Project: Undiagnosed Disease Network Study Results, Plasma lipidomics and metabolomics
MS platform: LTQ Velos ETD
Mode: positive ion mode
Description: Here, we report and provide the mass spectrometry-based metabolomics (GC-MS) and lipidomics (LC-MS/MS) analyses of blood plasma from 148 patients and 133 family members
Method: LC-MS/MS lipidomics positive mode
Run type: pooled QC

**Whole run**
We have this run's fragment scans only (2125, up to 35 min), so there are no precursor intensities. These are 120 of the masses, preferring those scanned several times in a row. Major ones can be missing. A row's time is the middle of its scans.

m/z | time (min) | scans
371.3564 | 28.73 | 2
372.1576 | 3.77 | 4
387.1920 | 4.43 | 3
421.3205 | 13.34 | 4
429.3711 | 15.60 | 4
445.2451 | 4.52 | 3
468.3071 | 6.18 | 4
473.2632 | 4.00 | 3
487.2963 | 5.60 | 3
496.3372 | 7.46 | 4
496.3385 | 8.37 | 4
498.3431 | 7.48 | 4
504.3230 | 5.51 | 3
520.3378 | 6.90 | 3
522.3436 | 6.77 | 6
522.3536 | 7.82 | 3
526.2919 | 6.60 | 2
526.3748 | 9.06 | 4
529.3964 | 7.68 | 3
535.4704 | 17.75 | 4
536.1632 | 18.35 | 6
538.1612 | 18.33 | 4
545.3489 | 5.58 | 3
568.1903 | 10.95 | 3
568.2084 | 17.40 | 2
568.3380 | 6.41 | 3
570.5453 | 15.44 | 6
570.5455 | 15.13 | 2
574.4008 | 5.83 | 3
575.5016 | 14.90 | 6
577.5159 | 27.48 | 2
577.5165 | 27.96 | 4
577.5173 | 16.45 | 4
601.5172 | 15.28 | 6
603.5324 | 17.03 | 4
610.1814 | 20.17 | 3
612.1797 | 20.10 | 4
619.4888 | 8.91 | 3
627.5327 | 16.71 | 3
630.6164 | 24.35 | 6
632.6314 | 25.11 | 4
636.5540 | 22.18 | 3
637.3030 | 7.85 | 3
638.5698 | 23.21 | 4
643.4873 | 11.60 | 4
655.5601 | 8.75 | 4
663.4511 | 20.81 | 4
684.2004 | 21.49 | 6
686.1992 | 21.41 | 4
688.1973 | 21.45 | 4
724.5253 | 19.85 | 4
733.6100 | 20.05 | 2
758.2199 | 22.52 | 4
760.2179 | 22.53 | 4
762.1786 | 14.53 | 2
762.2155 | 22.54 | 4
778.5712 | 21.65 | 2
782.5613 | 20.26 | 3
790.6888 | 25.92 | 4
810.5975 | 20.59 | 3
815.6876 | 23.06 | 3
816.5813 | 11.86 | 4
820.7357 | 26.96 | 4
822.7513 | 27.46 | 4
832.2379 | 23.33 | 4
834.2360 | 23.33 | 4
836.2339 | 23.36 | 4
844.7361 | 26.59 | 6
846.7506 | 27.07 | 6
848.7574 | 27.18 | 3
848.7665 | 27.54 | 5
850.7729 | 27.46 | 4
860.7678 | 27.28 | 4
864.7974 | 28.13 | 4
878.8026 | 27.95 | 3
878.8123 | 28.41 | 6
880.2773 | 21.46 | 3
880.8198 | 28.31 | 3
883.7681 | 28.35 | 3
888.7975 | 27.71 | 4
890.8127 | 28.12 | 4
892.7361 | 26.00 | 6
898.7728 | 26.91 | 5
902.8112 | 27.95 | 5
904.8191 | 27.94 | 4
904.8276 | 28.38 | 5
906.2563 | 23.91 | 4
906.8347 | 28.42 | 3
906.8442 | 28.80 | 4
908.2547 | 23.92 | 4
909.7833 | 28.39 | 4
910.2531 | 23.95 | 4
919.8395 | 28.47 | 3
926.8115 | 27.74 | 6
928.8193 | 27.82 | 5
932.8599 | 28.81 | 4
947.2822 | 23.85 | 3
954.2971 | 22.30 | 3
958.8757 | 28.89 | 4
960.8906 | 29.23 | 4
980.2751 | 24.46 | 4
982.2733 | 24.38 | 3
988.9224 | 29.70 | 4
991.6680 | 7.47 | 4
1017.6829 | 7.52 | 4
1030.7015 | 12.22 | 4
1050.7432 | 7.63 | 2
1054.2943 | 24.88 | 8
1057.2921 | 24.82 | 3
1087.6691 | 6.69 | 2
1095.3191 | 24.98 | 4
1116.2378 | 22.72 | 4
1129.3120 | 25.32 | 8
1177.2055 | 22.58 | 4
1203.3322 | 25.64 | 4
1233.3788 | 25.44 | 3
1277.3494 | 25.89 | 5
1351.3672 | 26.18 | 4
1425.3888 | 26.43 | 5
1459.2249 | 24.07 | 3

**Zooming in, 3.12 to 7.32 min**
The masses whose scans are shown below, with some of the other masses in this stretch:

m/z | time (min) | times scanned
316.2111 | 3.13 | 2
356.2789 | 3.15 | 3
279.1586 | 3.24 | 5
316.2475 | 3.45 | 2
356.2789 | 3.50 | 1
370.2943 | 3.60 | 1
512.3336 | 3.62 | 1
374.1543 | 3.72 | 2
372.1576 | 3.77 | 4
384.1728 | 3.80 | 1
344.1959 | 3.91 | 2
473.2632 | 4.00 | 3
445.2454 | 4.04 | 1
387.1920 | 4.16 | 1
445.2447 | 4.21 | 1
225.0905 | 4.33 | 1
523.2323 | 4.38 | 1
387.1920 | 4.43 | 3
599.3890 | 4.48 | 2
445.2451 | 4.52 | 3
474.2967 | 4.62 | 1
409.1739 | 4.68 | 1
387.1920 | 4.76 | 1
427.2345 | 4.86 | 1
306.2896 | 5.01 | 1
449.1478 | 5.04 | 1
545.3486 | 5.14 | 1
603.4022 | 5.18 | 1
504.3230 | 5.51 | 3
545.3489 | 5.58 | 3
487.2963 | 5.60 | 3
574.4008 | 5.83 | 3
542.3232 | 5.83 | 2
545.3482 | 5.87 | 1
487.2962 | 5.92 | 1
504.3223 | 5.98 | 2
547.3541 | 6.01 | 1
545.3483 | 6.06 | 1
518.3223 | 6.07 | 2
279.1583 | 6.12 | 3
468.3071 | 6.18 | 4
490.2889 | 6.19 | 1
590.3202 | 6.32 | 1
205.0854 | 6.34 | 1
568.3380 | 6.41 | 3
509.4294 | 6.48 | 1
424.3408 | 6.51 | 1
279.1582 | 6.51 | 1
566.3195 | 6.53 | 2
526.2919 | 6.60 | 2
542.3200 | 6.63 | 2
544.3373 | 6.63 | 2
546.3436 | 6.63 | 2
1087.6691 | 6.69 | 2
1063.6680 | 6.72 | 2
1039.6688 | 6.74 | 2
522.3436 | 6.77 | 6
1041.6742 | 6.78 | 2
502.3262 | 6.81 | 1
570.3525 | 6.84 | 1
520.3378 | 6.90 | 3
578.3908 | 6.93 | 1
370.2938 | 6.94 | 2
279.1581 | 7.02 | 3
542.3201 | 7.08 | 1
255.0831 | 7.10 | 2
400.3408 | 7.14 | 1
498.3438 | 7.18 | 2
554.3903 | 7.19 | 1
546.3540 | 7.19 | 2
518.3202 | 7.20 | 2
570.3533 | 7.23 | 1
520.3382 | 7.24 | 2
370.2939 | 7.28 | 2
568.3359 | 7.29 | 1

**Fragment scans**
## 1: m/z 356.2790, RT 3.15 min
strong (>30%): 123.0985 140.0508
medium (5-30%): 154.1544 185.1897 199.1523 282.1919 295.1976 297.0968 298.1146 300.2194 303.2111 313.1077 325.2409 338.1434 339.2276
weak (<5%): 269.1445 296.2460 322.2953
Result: Tentative composition C20H38NO4+. A better scan would help confirm this. Much of the strong signal is not assigned to this ion.

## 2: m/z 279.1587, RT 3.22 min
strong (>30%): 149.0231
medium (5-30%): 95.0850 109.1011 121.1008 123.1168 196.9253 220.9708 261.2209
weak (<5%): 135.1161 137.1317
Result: Ion C16H23O4+, likely [M+H]+ of C16H22O4; structure open.
Annotated peaks: 149.0231: C8H5O3+ (loss of C8H18O); 137.1317: C10H17+ (loss of C6H6O4); 123.1168: C9H15+ (loss of C7H8O4); 121.1008: C9H13+ (loss of C7H10O4); 109.1011: C8H13+ (loss of C8H10O4); 95.0850: C7H11+ (loss of C9H12O4)

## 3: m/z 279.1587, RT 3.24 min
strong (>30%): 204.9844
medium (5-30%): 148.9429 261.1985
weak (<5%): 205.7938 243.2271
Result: Composition C16H23O4+; not identified further. A better scan would help confirm this. Much of the strong signal is not assigned to this ion.

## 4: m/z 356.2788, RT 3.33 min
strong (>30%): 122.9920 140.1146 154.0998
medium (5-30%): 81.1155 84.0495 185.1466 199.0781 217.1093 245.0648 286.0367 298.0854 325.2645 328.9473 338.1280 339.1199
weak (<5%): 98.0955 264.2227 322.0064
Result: Tentative composition C20H38NO4+. A better scan would help confirm this. Much of the strong signal is not assigned to this ion.

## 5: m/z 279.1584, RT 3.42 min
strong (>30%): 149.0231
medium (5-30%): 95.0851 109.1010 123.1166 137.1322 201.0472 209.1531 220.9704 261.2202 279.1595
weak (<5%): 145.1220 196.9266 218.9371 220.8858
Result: Ion C16H23O4+, likely [M+H]+ of C16H22O4; structure open. Likely class: Benzene and substituted derivatives.
Annotated peaks: 279.1595: precursor; 209.1531: C13H21O2+ (loss of C3H2O2); 149.0231: C8H5O3+ (loss of C8H18O); 137.1322: C10H17+ (loss of C6H6O4); 123.1166: C9H15+ (loss of C7H8O4); 109.1010: C8H13+ (loss of C8H10O4); 95.0851: C7H11+ (loss of C9H12O4)

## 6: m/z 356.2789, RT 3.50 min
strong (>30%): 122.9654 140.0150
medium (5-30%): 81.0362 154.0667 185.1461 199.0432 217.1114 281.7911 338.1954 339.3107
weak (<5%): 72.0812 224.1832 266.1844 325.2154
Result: Tentative composition C20H38NO4+. A better scan would help confirm this. Much of the strong signal is not assigned to this ion.

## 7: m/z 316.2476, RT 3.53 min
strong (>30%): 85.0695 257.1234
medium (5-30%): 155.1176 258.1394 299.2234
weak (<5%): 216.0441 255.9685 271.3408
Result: Composition C17H34NO4+; not identified further. A better scan would help confirm this. Much of the strong signal is not assigned to this ion.

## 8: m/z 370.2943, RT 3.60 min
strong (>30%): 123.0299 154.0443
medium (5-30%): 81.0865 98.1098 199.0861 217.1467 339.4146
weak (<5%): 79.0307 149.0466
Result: Tentative composition C21H40NO4+. A better scan would help confirm this. Much of the strong signal is not assigned to this ion.

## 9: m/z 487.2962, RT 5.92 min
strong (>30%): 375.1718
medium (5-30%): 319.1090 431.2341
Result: [M+H]+ of C29H43O4P; best candidate, uncertain: CC(C)(C)c1cc2c(c(C(C)(C)C)c1)OP(=O)(O)Oc1c(cc(C(C)(C)C)cc1C(C)(C)C)C2. Likely class: Organic phosphoric acids and derivatives.
Annotated peaks: 431.2341: C25H36O4P+ (loss of C4H8); 375.1718: C21H28O4P+ (loss of C8H16); 319.1090: C17H20O4P+ (loss of C12H24)
Ranked candidates for C29H43O4P [M+H]+: CC(C)(C)c1cc2c(c(C(C)(C)C)c1)OP(=O)(O)Oc1c(cc(C(C)(C)C)cc1C(C)(C)C)C2 0.54; CC(C)(C)c1ccc2c(C(C)(C)C)c1Cc1c(C(C)(C)C)ccc(c1C(C)(C)C)OP(=O)(O)O2 0.04; COP1(=O)Oc2c(cc(C(C)(C)C)cc2C(C)(C)C)-c2cc(C(C)(C)C)cc(C(C)(C)C)c2O1 0.04; CC(C)(C)c1cc2c(c(C(C)(C)C)c1)Cc1c(cc(C(C)(C)C)cc1C(C)(C)C)OP(=O)(O)O2 0.04; something else 0.34

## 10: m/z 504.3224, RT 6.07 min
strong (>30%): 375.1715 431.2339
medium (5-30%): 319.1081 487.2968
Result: Elutes with scan 9, and together they fit one molecule, C29H43O4P, as [M+H]+ there and [M+NH4]+ here. So this ion is probably C29H47NO4P+.
Annotated peaks: 487.2968: C29H44O4P+ (loss of NH3); 431.2339: C25H36O4P+ (loss of C4H11N); 375.1715: C21H28O4P+ (loss of C8H19N); 319.1081: C17H20O4P+ (loss of C12H27N)
Ranked candidates for C29H43O4P [M+NH4]+: CC(C)(C)c1cc2c(c(C(C)(C)C)c1)OP(=O)(O)Oc1c(cc(C(C)(C)C)cc1C(C)(C)C)C2 0.47; something else 0.53

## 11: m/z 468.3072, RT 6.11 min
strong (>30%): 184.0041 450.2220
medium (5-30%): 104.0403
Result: Tentative composition C22H47NO7P+. A better scan would help confirm this. Much of the strong signal is not assigned to this ion.

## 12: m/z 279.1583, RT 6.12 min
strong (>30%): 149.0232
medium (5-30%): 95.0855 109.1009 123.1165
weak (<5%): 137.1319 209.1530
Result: Tentatively Dibutyl phthalate, CCCCOC(=O)c1ccccc1C(=O)OCCCC or a related isomer (C16H22O4, [M+H]+). Likely class: Benzene and substituted derivatives.
Annotated peaks: 149.0232: C8H5O3+ (loss of C8H18O); 123.1165: C9H15+ (loss of C7H8O4); 109.1009: C8H13+ (loss of C8H10O4); 95.0855: C7H11+ (loss of C9H12O4)

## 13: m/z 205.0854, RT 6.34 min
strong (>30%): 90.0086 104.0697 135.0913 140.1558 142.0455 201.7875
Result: Tentative composition C12H13O3+. A better scan would help confirm this.

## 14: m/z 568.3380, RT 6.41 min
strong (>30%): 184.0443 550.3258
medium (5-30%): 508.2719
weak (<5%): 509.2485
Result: Probably LPC 22:6, C30H50NO7P, as [M+H]+. A better scan would help confirm this.
Annotated peaks: 550.3258: C30H49NO6P+ (loss of H2O)

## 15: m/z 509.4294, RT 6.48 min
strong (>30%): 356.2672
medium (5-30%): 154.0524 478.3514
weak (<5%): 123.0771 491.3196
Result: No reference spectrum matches. Formula candidates: C30H57N2O4+, score 0.25.

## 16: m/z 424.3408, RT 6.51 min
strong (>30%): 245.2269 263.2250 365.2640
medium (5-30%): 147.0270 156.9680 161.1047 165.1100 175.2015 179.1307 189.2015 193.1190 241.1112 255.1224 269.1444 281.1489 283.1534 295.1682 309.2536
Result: Tentative composition C25H46NO4+.

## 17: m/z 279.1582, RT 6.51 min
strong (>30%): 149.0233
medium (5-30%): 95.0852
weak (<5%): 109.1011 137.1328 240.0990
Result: Tentatively Dibutyl phthalate, CCCCOC(=O)c1ccccc1C(=O)OCCCC or a related isomer (C16H22O4, [M+H]+). Likely class: Benzene and substituted derivatives.
Annotated peaks: 149.0233: C8H5O3+ (loss of C8H18O); 95.0852: C7H11+ (loss of C9H12O4)

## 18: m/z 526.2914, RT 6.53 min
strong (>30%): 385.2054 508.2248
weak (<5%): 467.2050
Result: Tentative composition C27H45NO7P+. A better scan would help confirm this. Much of the strong signal is not assigned to this ion.

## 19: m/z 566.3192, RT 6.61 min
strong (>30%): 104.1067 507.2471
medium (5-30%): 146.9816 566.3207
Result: Probably LPC 20:4, C28H50NO7P, as [M+Na]+.
Annotated peaks: 566.3207: precursor; 507.2471: C25H41NaO7P+ (loss of C3H9N); 146.9816: C2H5NaO4P+; 104.1067: C5H14NO+

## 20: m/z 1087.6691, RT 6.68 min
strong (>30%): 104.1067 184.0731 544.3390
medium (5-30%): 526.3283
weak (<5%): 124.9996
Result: Tentative composition C56H101N2O14P2+.
Annotated peaks: 184.0731: C5H15NO4P+; 104.1067: C5H14NO+

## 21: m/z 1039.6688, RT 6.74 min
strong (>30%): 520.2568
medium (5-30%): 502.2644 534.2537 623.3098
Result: Tentative composition C52H101N2O14P2+. A better scan would help confirm this. Much of the strong signal is not assigned to this ion.

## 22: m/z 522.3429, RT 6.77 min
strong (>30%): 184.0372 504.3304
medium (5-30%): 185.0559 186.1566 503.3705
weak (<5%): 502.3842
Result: Tentative composition C26H51NO7P+. The selected precursor is its M+2 isotope peak.

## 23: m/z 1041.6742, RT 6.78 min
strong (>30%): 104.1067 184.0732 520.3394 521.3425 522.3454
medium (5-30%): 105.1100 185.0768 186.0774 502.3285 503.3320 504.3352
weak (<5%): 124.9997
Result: Tentative composition C52H101N2O14P2+. The selected precursor is its M+2 isotope peak.

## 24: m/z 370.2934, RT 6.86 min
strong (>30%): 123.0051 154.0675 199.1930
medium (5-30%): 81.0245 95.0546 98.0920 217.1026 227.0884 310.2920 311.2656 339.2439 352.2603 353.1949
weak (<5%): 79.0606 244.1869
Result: Composition C21H40NO4+; not identified further. A better scan would help confirm this. Much of the strong signal is not assigned to this ion.

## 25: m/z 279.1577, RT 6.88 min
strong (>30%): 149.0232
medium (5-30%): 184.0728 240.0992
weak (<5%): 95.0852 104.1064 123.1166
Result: Tentatively Dibutyl phthalate, CCCCOC(=O)c1ccccc1C(=O)OCCCC or a related isomer (C16H22O4, [M+H]+). Likely class: Benzene and substituted derivatives.
Annotated peaks: 149.0232: C8H5O3+ (loss of C8H18O)

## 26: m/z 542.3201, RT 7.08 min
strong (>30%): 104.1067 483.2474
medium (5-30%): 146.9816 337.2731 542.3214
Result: Ion C26H50NNaO7P+, likely [M+Na]+ of C26H50NO7P; structure open.
Annotated peaks: 542.3214: precursor; 483.2474: C23H41NaO7P+ (loss of C3H9N); 337.2731: C21H37O3+; 146.9816: C2H5NaO4P+; 104.1067: C5H14NO+

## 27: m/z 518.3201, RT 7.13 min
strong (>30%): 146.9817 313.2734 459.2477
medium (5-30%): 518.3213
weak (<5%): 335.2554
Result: Tentatively the lipid LPC 16:0 (C24H50NO7P, [M+Na]+).
Annotated peaks: 518.3213: precursor; 459.2477: C21H41NaO7P+ (loss of C3H9N); 313.2734: C19H37O3+; 146.9817: C2H5NaO4P+

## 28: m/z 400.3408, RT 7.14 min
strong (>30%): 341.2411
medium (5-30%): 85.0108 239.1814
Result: Composition C23H46NO4+; not identified further. A better scan would help confirm this. Much of the strong signal is not assigned to this ion.

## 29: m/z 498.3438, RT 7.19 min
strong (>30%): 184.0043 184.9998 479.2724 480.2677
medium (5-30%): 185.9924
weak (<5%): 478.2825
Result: Tentative composition C24H51NO7P+. The selected precursor is its M+2 isotope peak.

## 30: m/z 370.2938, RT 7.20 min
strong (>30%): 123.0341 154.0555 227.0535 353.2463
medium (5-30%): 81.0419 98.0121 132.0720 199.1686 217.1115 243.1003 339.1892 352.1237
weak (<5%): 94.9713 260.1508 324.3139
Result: Tentative composition C21H40NO4+. Much of the strong signal is not assigned to this ion.

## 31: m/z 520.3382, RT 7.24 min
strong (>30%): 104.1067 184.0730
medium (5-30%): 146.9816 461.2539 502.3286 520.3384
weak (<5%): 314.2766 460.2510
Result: Tentatively the lipid LPC 18:2 (C26H50NO7P, [M+H]+).
Annotated peaks: 520.3384: precursor; 502.3286: C26H49NO6P+ (loss of H2O); 184.0730: C5H15NO4P+; 104.1067: C5H14NO+

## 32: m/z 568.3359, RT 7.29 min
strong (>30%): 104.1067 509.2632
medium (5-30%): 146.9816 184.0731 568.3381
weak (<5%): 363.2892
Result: Ion C28H52NNaO7P+, likely [M+Na]+ of C28H52NO7P; structure open. Likely class: Glycerophospholipids.
Annotated peaks: 568.3381: precursor; 509.2632: C25H43NaO7P+ (loss of C3H9N); 146.9816: C2H5NaO4P+; 104.1067: C5H14NO+

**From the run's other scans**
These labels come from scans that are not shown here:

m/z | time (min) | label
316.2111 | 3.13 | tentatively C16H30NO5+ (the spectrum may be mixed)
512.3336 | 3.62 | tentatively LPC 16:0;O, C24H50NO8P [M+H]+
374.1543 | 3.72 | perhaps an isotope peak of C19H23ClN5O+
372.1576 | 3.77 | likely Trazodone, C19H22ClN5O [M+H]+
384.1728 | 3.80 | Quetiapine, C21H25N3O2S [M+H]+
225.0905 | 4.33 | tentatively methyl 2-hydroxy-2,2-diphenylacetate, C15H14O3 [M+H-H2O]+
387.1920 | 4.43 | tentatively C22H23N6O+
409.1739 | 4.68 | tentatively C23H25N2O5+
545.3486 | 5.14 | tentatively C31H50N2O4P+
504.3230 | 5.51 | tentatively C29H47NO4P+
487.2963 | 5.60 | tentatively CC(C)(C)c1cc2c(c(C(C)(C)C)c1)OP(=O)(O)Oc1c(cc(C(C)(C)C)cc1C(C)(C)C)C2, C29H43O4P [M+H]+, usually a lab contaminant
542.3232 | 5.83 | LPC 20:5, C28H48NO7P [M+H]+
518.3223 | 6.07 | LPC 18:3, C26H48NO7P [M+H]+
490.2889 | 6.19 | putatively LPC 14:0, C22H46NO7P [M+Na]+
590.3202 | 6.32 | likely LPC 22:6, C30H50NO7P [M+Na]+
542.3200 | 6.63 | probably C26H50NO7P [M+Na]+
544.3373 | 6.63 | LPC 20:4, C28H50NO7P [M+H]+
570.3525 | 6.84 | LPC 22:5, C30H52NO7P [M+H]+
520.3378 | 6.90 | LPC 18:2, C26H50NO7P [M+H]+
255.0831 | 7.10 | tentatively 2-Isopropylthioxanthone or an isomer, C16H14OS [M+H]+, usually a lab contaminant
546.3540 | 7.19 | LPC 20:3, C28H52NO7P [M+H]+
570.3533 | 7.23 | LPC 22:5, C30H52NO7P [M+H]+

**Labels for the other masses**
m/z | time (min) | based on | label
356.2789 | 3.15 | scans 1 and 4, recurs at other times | tentatively C20H38NO4+ (the spectrum may be mixed) (perhaps background, or a peak's tail)
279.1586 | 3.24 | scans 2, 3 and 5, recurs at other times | probably C16H22O4 [M+H]+ (perhaps background, or a peak's tail)
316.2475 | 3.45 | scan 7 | probably C17H34NO4+ (the spectrum may be mixed)
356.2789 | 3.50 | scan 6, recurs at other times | tentatively C20H38NO4+ (the spectrum may be mixed) (perhaps background, or a peak's tail)
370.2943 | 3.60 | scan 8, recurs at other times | tentatively C21H40NO4+ (the spectrum may be mixed) (perhaps background, or a peak's tail)
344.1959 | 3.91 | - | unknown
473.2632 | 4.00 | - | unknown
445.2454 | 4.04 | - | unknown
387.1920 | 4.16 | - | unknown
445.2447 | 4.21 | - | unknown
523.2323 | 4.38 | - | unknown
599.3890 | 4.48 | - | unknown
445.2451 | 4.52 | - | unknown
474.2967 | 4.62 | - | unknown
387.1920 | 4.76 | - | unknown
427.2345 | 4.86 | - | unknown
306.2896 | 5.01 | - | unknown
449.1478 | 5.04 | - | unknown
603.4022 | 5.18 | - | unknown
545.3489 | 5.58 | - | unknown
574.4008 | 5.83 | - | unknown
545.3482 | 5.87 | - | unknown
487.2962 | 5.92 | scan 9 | tentatively CC(C)(C)c1cc2c(c(C(C)(C)C)c1)OP(=O)(O)Oc1c(cc(C(C)(C)C)cc1C(C)(C)C)C2, C29H43O4P [M+H]+, usually a lab contaminant
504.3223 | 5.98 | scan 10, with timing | probably [M+NH4]+ of the molecule that gives 487.2962 (C29H43O4P), usually a lab contaminant
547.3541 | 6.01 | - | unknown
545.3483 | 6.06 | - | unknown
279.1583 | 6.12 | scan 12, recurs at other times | tentatively Dibutyl phthalate or an isomer, C16H22O4 [M+H]+, usually a lab contaminant (perhaps background, or a peak's tail)
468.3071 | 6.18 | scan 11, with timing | probably [M+H]+ of the molecule that gives 490.2889 (putatively LPC 14:0)
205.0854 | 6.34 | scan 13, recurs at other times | tentatively C12H13O3+ (perhaps background, or a peak's tail)
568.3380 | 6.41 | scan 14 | likely LPC 22:6, C30H50NO7P [M+H]+
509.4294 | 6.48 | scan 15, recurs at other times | unknown (perhaps background, or a peak's tail)
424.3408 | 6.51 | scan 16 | tentatively C25H46NO4+
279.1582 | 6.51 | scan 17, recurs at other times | tentatively Dibutyl phthalate or an isomer, C16H22O4 [M+H]+, usually a lab contaminant (perhaps background, or a peak's tail)
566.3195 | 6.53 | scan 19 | likely LPC 20:4, C28H50NO7P [M+Na]+
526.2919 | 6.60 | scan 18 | tentatively C27H45NO7P+ (the spectrum may be mixed)
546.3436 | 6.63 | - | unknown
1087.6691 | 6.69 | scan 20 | tentatively C56H101N2O14P2+
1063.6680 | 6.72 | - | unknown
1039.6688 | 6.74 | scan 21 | tentatively C52H101N2O14P2+ (the spectrum may be mixed)
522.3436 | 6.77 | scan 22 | perhaps an isotope peak of C26H51NO7P+
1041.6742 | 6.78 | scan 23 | perhaps an isotope peak of C52H101N2O14P2+
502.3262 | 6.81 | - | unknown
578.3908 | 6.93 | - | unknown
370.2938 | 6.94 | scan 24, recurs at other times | probably C21H40NO4+ (the spectrum may be mixed) (perhaps background, or a peak's tail)
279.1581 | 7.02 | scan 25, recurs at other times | tentatively Dibutyl phthalate or an isomer, C16H22O4 [M+H]+, usually a lab contaminant (perhaps background, or a peak's tail)
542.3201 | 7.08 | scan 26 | probably C26H50NO7P [M+Na]+
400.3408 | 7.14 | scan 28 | probably C23H46NO4+ (the spectrum may be mixed)
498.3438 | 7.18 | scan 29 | perhaps an isotope peak of C24H51NO7P+
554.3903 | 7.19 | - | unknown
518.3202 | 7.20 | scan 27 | tentatively LPC 16:0, C24H50NO7P [M+Na]+
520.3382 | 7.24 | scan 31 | tentatively LPC 18:2, C26H50NO7P [M+H]+
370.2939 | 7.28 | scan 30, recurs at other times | tentatively C21H40NO4+ (the spectrum may be mixed) (perhaps background, or a peak's tail)
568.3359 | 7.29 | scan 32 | probably C28H52NO7P [M+Na]+

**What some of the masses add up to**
- At 5.92 min, 2 masses probably come from one molecule, tentatively CC(C)(C)c1cc2c(c(C(C)(C)C)c1)OP(=O)(O)Oc1c(cc(C(C)(C)C)cc1C(C)(C)C)C2 (C29H43O4P), usually a lab contaminant: 487.2962 [M+H]+ and 504.3223 [M+NH4]+.
- At 6.19 min, 2 masses probably come from one molecule, putatively LPC 14:0 (C22H46NO7P): 490.2889 [M+Na]+ and 468.3071 [M+H]+.